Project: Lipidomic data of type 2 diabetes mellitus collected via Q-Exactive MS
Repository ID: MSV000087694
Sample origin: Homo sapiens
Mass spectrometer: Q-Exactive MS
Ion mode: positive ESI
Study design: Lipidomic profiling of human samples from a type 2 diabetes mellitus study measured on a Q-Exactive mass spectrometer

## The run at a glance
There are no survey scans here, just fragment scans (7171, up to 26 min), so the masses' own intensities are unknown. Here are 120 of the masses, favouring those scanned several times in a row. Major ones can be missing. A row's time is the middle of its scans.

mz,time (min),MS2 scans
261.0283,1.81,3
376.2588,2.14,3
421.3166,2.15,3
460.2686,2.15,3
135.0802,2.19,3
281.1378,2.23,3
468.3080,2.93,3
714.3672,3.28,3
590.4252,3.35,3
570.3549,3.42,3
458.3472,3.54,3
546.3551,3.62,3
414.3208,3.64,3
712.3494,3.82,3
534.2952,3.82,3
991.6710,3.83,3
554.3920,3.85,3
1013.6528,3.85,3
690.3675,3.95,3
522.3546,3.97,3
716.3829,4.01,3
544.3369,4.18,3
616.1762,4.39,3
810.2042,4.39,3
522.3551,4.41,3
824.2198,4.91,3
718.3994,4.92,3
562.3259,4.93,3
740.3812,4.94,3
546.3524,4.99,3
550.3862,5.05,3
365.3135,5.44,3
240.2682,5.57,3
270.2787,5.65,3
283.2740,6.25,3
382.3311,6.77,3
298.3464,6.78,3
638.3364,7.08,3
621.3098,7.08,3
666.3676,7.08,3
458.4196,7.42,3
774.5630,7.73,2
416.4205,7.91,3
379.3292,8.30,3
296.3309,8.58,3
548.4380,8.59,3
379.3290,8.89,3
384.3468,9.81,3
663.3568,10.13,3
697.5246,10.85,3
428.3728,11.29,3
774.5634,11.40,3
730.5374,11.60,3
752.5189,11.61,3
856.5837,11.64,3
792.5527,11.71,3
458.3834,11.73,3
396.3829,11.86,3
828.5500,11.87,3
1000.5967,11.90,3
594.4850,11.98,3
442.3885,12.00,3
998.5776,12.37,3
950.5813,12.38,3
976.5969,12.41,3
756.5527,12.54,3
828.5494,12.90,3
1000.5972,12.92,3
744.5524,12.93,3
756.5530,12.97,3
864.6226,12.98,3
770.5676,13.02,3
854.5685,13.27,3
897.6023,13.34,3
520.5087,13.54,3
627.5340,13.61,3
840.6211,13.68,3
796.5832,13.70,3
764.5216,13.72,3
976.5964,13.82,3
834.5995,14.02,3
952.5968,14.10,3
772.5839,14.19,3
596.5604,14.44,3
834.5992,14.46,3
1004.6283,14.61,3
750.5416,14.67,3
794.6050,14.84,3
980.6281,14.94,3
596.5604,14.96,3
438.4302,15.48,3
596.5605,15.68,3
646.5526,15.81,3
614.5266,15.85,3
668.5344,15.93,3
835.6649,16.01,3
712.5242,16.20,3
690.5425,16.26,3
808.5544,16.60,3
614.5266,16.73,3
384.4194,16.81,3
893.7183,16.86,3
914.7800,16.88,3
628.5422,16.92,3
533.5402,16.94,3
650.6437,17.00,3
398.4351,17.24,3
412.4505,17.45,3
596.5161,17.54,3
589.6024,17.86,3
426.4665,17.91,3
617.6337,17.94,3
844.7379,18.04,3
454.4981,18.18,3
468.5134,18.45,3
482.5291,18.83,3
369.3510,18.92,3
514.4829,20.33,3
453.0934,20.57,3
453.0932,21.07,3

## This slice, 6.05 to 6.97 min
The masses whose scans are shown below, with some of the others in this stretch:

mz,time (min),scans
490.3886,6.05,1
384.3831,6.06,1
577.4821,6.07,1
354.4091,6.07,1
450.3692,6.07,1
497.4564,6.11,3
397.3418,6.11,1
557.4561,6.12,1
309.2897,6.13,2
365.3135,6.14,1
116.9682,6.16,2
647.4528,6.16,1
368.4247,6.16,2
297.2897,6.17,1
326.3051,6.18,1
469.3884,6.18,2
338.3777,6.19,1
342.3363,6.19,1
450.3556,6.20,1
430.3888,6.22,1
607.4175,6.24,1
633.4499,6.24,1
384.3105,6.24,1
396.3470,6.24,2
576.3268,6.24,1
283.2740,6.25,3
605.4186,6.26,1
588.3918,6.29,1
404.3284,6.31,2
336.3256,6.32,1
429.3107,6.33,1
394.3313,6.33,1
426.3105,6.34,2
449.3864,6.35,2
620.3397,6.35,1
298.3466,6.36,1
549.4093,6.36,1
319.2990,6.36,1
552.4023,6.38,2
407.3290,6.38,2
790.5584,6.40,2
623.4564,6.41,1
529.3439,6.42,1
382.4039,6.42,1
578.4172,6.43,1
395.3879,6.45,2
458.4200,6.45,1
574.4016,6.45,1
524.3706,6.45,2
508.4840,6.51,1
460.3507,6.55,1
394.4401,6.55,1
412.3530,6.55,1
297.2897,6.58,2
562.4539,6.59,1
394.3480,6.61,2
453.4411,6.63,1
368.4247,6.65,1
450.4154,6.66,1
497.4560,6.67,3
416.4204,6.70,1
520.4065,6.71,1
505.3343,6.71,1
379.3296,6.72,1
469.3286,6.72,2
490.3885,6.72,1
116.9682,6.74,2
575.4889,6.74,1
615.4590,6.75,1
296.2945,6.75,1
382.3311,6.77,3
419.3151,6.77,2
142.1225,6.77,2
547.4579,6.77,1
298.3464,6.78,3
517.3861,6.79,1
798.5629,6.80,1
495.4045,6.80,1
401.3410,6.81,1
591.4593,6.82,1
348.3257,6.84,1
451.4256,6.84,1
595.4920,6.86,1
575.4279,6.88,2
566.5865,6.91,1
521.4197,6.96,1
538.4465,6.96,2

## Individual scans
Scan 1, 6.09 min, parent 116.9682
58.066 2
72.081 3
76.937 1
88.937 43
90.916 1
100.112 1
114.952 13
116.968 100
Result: Likely inorganic or metal-containing ion.

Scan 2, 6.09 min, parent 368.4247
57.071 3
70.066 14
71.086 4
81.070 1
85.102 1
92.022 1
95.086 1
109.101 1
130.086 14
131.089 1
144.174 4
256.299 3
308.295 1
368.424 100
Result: Ion formula probably C25H54N+.

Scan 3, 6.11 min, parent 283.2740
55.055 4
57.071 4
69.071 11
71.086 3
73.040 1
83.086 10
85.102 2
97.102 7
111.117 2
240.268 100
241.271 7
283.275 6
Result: C17H35N2O+; most likely C17H34N2O as [M+H]+. No structure assigned.

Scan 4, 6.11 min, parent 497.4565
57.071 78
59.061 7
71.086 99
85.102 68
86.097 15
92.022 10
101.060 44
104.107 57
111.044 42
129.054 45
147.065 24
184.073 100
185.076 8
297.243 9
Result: By mass alone: 129.054 C6H9O3+, 111.044 C6H7O2+, 104.107 C5H14NO+, 101.060 C5H9O2+, 86.097 C5H12N+, 85.102 C6H13+, 71.086 C5H11+. No formula scored well. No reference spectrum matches.

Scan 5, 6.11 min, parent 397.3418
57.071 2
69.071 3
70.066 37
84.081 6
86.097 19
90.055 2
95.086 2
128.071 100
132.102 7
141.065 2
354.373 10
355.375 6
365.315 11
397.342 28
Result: C23H45N2O3+; most likely C23H44N2O3 as [M+H]+. No structure assigned.
Fragment ions:
- 70.066 = C4H8N+
- 84.081 = C5H10N+
- 86.097 = C5H12N+
- 128.071 = C6H10NO2+
- 132.102 = C6H14NO2+
- 397.342 = precursor

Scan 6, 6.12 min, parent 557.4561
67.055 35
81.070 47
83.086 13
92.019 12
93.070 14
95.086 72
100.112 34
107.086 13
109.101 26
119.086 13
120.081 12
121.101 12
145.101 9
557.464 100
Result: By mass alone: 120.081 C8H10N+, 119.086 C9H11+, 109.101 C8H13+, 107.086 C8H11+, 100.112 C6H14N+, 95.086 C7H11+, 93.070 C7H9+, 83.086 C6H11+, 81.070 C6H9+, 67.055 C5H7+. No formula scored well. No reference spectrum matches.

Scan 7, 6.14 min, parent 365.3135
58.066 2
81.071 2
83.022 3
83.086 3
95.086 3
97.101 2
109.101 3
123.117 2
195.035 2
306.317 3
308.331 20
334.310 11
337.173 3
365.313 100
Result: By mass alone: 123.117 C9H15+, 109.101 C8H13+, 97.101 C7H13+, 95.086 C7H11+, 83.086 C6H11+. No formula scored well. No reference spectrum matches.

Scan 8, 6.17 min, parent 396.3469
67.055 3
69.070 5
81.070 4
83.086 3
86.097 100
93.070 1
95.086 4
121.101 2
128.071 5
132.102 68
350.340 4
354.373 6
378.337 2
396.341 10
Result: C24H46NO3+; most likely C24H45NO3 as [M+H]+. No structure assigned. Class: Carboxylic acids and derivatives.
Fragment ions:
- 69.070 = C5H9+
- 86.097 = C5H12N+
- 128.071 = C6H10NO2+
- 132.102 = C6H14NO2+

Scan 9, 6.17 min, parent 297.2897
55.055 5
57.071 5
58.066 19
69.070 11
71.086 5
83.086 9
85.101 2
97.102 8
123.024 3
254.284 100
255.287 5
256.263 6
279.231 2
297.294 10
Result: Ion formula probably C18H37N2O+.

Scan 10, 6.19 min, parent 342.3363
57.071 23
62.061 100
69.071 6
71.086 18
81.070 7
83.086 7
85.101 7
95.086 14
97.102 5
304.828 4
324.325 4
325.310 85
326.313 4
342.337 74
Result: N-acylethanolamine; NAE 19:0; C21H43NO2; [M+H]+.
Fragment ions:
- 57.071 = C4H9+
- 62.061 = C2H8NO+
- 69.071 = C5H9+
- 71.086 = C5H11+
- 81.070 = C6H9+
- 83.086 = C6H11+
- 85.101 = C6H13+
- 95.086 = C7H11+
- 97.102 = C7H13+
- 342.337 = precursor

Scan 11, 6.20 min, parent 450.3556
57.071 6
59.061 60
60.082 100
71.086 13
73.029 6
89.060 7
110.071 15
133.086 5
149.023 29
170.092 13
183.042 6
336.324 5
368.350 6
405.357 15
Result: By mass alone: 110.071 C5H8N3+, 89.060 C4H9O2+, 73.029 C3H5O2+, 71.086 C5H11+. No formula scored well. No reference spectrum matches.

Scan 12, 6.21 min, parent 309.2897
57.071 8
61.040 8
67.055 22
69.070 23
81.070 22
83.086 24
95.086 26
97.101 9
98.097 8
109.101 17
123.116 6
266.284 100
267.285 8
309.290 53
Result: Composition C19H37N2O+; not identified further. Class: Carboximidic acids and derivatives.
Fragment ions:
- 57.071 = C4H9+
- 67.055 = C5H7+
- 69.070 = C5H9+
- 81.070 = C6H9+
- 83.086 = C6H11+
- 95.086 = C7H11+
- 97.101 = C7H13+
- 98.097 = C6H12N+
- 109.101 = C8H13+
- 123.116 = C9H15+ (C10H22N2O lost)
- 309.290 = precursor

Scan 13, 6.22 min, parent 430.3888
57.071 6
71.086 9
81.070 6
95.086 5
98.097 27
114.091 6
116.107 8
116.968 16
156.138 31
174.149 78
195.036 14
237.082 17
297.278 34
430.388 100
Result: C25H52NO4+; most likely C25H51NO4 as [M+H]+. No structure assigned.
Fragment ions:
- 57.071 = C4H9+
- 71.086 = C5H11+
- 81.070 = C6H9+
- 95.086 = C7H11+
- 98.097 = C6H12N+
- 114.091 = C6H12NO+
- 116.107 = C6H14NO+
- 156.138 = C9H18NO+
- 174.149 = C9H20NO2+
- 430.388 = precursor
Structure candidates for C25H51NO4 [M+H]+, most likely first:
- CCCCCCCCCCCCCCCC(=O)OC(C)CN(CC(C)O)CC(C)O (in silico) (0.19)
- other (0.81)

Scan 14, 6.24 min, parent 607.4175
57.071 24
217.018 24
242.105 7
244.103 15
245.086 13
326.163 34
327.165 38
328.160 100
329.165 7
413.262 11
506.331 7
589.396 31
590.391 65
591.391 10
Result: No formula scored well. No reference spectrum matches.

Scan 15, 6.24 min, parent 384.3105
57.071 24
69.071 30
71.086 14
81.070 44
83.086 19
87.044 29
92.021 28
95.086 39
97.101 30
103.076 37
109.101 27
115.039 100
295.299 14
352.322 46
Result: Composition C22H42NO4+; not identified further.
Fragment ions:
- 57.071 = C4H9+
- 69.071 = C5H9+
- 71.086 = C5H11+
- 81.070 = C6H9+
- 83.086 = C6H11+
- 87.044 = C4H7O2+
- 95.086 = C7H11+
- 97.101 = C7H13+
- 103.076 = C5H11O2+
- 109.101 = C8H13+
- 115.039 = C5H7O3+
- 295.299 = C20H39O+ (C2H3NO3 lost)

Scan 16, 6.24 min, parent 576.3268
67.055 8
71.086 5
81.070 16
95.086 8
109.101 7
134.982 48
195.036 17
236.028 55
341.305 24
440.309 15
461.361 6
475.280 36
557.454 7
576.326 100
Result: Ion formula probably C26H52NNaO9P+.
Fragment ions:
- 67.055 = C5H7+
- 71.086 = C5H11+
- 81.070 = C6H9+
- 95.086 = C7H11+
- 109.101 = C8H13+
- 134.982 = CH5NaO4P+
- 341.305 = C21H41O3+
- 475.280 = C22H45NaO7P+ (C4H7NO2 lost)
- 576.326 = precursor

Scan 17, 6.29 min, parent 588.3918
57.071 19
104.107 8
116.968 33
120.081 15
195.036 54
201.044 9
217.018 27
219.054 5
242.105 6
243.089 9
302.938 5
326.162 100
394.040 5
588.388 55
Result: By mass alone: 120.081 C8H10N+, 104.107 C5H14NO+. No formula scored well. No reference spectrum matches.

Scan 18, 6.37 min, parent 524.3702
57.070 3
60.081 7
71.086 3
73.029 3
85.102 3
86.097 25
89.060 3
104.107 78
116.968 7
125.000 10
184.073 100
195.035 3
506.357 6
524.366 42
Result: Fragments are those of a lysophosphatidylcholine. Mass fits LPC 18:0, C26H54NO7P, as [M+H]+.
Fragment ions:
- 60.081 = C3H10N+
- 86.097 = C5H12N+
- 104.107 = C5H14NO+
- 125.000 = C2H6O4P+
- 184.073 = C5H15NO4P+

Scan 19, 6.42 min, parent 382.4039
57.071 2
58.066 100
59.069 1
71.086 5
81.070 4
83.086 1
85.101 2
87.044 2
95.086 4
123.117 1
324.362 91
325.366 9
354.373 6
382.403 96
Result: Composition C25H52NO+; not identified further.
Fragment ions:
- 58.066 = C3H8N+
- 71.086 = C5H11+
- 81.070 = C6H9+
- 354.373 = C23H48NO+ (C2H4 lost)
- 382.403 = precursor
Structure candidates for C25H52NO [M]+, most likely first:
- CCCCCCCCCCCCCCCCCCCC[N+](C)(C)CC1CO1 (in silico) (0.09)
- CCCCCCCCCCCCCCCCCCCC[N+](C)(C)CC(C)=O (in silico) (0.04)
- other (0.87)

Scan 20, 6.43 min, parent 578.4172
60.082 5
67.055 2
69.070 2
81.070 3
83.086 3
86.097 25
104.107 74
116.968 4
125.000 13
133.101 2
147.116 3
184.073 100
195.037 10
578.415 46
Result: Level 3: LPC 22:1 | C30H60NO7P | [M+H]+.
Fragment ions:
- 60.082 = C3H10N+
- 86.097 = C5H12N+
- 104.107 = C5H14NO+
- 125.000 = C2H6O4P+
- 184.073 = C5H15NO4P+
- 578.415 = precursor

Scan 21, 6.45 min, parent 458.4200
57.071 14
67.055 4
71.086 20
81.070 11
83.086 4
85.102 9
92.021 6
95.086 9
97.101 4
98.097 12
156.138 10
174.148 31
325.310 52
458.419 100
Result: Composition C27H56NO4+; not identified further.
Fragment ions:
- 57.071 = C4H9+
- 67.055 = C5H7+
- 71.086 = C5H11+
- 81.070 = C6H9+
- 83.086 = C6H11+
- 85.102 = C6H13+
- 95.086 = C7H11+
- 97.101 = C7H13+
- 98.097 = C6H12N+
- 156.138 = C9H18NO+
- 174.148 = C9H20NO2+
- 325.310 = C21H41O2+ (C6H15NO2 lost)
- 458.419 = precursor

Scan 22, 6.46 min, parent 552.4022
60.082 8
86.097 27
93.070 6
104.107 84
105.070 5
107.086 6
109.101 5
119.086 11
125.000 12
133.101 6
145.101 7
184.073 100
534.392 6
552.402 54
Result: Fragments are those of a lysophosphatidylcholine. Mass fits LPC 20:0, C28H58NO7P, as [M+H]+.
Fragment ions:
- 60.082 = C3H10N+
- 86.097 = C5H12N+
- 93.070 = C7H9+
- 104.107 = C5H14NO+
- 105.070 = C8H9+
- 107.086 = C8H11+
- 109.101 = C8H13+
- 119.086 = C9H11+
- 125.000 = C2H6O4P+
- 133.101 = C10H13+
- 145.101 = C11H13+
- 184.073 = C5H15NO4P+
- 534.392 = C28H57NO6P+ (H2O lost)
- 552.402 = precursor

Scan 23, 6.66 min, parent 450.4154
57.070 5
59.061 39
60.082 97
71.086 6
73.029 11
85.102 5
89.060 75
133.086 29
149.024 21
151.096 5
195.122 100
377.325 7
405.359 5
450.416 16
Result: By mass alone: 89.060 C4H9O2+, 85.102 C6H13+, 73.029 C3H5O2+, 71.086 C5H11+, 57.070 C4H9+. No formula scored well. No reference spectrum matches.

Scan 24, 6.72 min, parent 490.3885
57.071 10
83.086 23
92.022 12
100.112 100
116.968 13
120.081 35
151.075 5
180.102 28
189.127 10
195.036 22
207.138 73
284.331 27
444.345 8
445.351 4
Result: Composition C30H52NO4+; not identified further.
Fragment ions:
- 57.071 = C4H9+
- 83.086 = C6H11+
- 100.112 = C6H14N+
- 120.081 = C8H10N+
- 180.102 = C10H14NO2+
- 189.127 = C13H17O+
- 207.138 = C13H19O2+
Structure candidates for C30H51NO4 [M+H]+, most likely first:
- CC(CCC(=O)NC1CCCCC1)C1CCC2C3C(O)CC4CC(O)CCC4(C)C3CC(O)C12C (0.32)
- CC(CCC(=O)NC1CCCCC1)C1CCC2C3C(O)C(O)C4CC(O)CCC4(C)C3CCC12C (in silico) (0.09)
- other (0.59)

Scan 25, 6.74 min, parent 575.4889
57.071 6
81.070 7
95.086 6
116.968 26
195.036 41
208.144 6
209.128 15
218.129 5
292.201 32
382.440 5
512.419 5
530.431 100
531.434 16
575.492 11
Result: By mass alone: 95.086 C7H11+, 81.070 C6H9+. No formula scored well. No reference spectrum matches.

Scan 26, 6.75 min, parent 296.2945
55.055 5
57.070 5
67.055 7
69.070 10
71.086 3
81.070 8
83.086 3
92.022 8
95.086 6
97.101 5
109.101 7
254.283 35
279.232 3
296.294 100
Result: Composition C19H38NO+; not identified further.
Fragment ions:
- 55.055 = C4H7+
- 57.070 = C4H9+
- 67.055 = C5H7+
- 69.070 = C5H9+
- 71.086 = C5H11+
- 81.070 = C6H9+
- 83.086 = C6H11+
- 95.086 = C7H11+
- 97.101 = C7H13+ (C12H25NO lost)
- 109.101 = C8H13+ (C11H25NO lost)
- 296.294 = precursor

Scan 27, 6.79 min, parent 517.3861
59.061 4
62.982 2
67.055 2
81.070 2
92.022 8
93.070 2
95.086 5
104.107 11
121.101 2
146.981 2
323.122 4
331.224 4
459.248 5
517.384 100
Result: By mass alone: 121.101 C9H13+, 104.107 C5H14NO+, 95.086 C7H11+, 93.070 C7H9+, 81.070 C6H9+, 67.055 C5H7+. No formula scored well. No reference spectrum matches.

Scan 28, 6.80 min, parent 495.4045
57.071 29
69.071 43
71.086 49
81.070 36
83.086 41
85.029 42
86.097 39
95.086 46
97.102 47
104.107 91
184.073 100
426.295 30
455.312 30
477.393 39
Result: By mass alone: 104.107 C5H14NO+, 97.102 C7H13+, 95.086 C7H11+, 86.097 C5H12N+, 85.029 C4H5O2+, 83.086 C6H11+, 81.070 C6H9+, 71.086 C5H11+, 69.071 C5H9+. No formula scored well. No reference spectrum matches.

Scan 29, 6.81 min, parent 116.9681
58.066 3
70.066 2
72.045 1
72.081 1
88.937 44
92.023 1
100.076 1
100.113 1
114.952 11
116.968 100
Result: Likely inorganic or metal-containing ion.

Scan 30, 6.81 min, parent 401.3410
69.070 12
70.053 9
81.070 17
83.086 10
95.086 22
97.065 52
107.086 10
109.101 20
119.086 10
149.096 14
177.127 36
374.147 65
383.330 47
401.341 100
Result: C27H45O2+; most likely C27H44O2 as [M+H]+. No structure assigned. Class: Steroids and steroid derivatives.
Fragment ions:
- 69.070 = C5H9+
- 81.070 = C6H9+
- 83.086 = C6H11+
- 95.086 = C7H11+
- 97.065 = C6H9O+
- 107.086 = C8H11+
- 109.101 = C8H13+
- 119.086 = C9H11+
- 149.096 = C10H13O+
- 177.127 = C12H17O+
- 383.330 = C27H43O+ (H2O lost)
- 401.341 = precursor
Structure candidates for C27H44O2 [M+H]+, most likely first:
- 7-alpha-hydroxy-4-cholesten-3-one, CC(C)CCCC(C)C1CCC2C3C(O)CC4=CC(=O)CCC4(C)C3CCC12C (0.24)
- CC(C)CCCC(C)C1CCC2C3CCC4=CC(=O)CC(O)C4(C)C3CCC12C (0.05)
- cholesta-5,7-dien-3beta,4beta-diol, CC(C)CCCC(C)C1CCC2C3=CC=C4C(O)C(O)CCC4(C)C3CCC21C (0.05)
- CC(C)CCCC(C)C1CCC2C3CCC4(O)C=CC(=O)CC4(C)C3CCC12C (0.04)
- other (0.62)

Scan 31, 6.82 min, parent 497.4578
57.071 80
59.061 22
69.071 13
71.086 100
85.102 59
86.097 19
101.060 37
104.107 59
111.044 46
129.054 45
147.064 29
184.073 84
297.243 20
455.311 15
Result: By mass alone: 129.054 C6H9O3+, 111.044 C6H7O2+, 104.107 C5H14NO+, 101.060 C5H9O2+, 86.097 C5H12N+, 85.102 C6H13+, 71.086 C5H11+, 69.071 C5H9+. No formula scored well. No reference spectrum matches.

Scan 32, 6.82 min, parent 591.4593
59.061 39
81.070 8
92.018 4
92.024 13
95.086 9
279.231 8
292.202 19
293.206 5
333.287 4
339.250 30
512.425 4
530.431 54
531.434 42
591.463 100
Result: Ion formula probably C34H64NaO6+.

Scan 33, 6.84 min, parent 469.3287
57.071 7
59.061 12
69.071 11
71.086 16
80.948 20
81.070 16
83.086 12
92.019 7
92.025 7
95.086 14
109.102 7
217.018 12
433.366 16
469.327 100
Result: By mass alone: 109.102 C8H13+, 95.086 C7H11+, 92.025 C4H2N3+, 83.086 C6H11+, 81.070 C6H9+, 71.086 C5H11+, 69.071 C5H9+. No formula scored well. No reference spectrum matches.

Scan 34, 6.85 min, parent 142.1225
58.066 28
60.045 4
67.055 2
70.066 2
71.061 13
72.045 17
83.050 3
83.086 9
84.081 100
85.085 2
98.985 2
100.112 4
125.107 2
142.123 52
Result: C8H16NO+; most likely C8H15NO as [M+H]+. No structure assigned.
Fragment ions:
- 58.066 = C3H8N+ (C5H8O lost)
- 72.045 = C3H6NO+ (C5H10 lost)
- 83.086 = C6H11+ (C2H5NO lost)
- 84.081 = C5H10N+ (C3H6O lost)
- 142.123 = precursor

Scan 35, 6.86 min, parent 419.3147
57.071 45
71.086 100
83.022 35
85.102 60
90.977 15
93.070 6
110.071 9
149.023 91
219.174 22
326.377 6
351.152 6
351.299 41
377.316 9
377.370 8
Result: C26H43O4+; most likely C26H42O4 as [M+H]+. No structure assigned.
Fragment ions:
- 57.071 = C4H9+
- 71.086 = C5H11+
- 85.102 = C6H13+
- 93.070 = C7H9+
- 149.023 = C8H5O3+
- 219.174 = C15H23O+

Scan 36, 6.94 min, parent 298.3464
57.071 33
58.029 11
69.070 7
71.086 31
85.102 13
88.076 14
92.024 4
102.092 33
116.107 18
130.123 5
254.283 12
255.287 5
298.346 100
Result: Composition C20H44N+; not identified further.

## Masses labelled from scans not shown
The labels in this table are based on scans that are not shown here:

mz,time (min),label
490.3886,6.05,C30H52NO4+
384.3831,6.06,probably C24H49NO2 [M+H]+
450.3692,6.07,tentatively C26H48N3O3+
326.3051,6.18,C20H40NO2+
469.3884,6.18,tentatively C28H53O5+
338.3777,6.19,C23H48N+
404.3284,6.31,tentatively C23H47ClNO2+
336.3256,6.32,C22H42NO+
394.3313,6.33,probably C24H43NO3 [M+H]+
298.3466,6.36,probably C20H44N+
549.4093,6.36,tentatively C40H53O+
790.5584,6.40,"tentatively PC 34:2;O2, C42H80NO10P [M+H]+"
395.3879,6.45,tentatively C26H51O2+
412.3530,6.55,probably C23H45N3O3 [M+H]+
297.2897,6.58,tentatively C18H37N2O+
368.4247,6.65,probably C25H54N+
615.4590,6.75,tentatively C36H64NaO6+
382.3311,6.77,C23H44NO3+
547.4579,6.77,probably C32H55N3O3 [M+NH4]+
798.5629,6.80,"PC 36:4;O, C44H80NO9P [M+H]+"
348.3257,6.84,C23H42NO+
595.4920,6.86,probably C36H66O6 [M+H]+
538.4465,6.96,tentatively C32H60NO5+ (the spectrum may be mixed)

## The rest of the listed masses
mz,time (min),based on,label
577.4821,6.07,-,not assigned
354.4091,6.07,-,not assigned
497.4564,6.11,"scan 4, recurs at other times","not assigned (perhaps background, or a peak's tail)"
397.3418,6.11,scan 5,probably C23H44N2O3 [M+H]+
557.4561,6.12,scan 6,not assigned
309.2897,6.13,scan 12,C19H37N2O+
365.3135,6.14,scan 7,not assigned
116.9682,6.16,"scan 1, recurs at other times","probably an inorganic or metal-containing ion (perhaps background, or a peak's tail)"
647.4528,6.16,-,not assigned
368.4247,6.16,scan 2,tentatively C25H54N+
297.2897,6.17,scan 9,tentatively C18H37N2O+
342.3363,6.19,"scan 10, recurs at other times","NAE 19:0, C21H43NO2 [M+H]+ (perhaps background, or a peak's tail)"
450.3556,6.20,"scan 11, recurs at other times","not assigned (perhaps background, or a peak's tail)"
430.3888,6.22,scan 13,probably C25H51NO4 [M+H]+
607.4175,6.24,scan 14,not assigned
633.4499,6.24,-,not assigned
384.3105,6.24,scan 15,C22H42NO4+
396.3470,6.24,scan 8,probably C24H45NO3 [M+H]+
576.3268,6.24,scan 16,tentatively C26H52NNaO9P+
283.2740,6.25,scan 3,probably C17H34N2O [M+H]+
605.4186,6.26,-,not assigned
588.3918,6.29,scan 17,not assigned
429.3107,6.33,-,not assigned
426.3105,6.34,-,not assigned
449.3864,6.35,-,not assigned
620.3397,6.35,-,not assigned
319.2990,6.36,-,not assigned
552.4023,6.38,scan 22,"LPC 20:0, C28H58NO7P [M+H]+"
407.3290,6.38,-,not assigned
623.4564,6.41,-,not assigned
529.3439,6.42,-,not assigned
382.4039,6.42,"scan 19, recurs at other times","C25H52NO+ (perhaps background, or a peak's tail)"
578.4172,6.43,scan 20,"LPC 22:1, C30H60NO7P [M+H]+"
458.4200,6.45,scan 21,C27H56NO4+
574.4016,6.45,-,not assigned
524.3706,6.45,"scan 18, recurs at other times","LPC 18:0, C26H54NO7P [M+H]+ (perhaps background, or a peak's tail)"
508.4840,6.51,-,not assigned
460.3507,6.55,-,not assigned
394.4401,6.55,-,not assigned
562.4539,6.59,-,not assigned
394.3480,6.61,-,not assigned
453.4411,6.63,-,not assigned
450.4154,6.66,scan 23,not assigned
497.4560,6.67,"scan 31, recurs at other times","not assigned (perhaps background, or a peak's tail)"
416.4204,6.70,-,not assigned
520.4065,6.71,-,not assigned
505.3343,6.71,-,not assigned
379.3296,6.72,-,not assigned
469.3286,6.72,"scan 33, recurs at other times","not assigned (perhaps background, or a peak's tail)"
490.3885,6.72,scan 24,C30H52NO4+
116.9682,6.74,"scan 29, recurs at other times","probably an inorganic or metal-containing ion (perhaps background, or a peak's tail)"
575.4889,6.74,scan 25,not assigned
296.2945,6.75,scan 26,C19H38NO+
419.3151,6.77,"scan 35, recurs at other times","probably C26H42O4 [M+H]+ (perhaps background, or a peak's tail)"
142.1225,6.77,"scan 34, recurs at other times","probably C8H15NO [M+H]+ (perhaps background, or a peak's tail)"
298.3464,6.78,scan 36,probably C20H44N+
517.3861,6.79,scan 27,not assigned
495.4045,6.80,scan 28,not assigned
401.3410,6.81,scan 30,probably C27H44O2 [M+H]+
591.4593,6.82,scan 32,tentatively C34H64NaO6+
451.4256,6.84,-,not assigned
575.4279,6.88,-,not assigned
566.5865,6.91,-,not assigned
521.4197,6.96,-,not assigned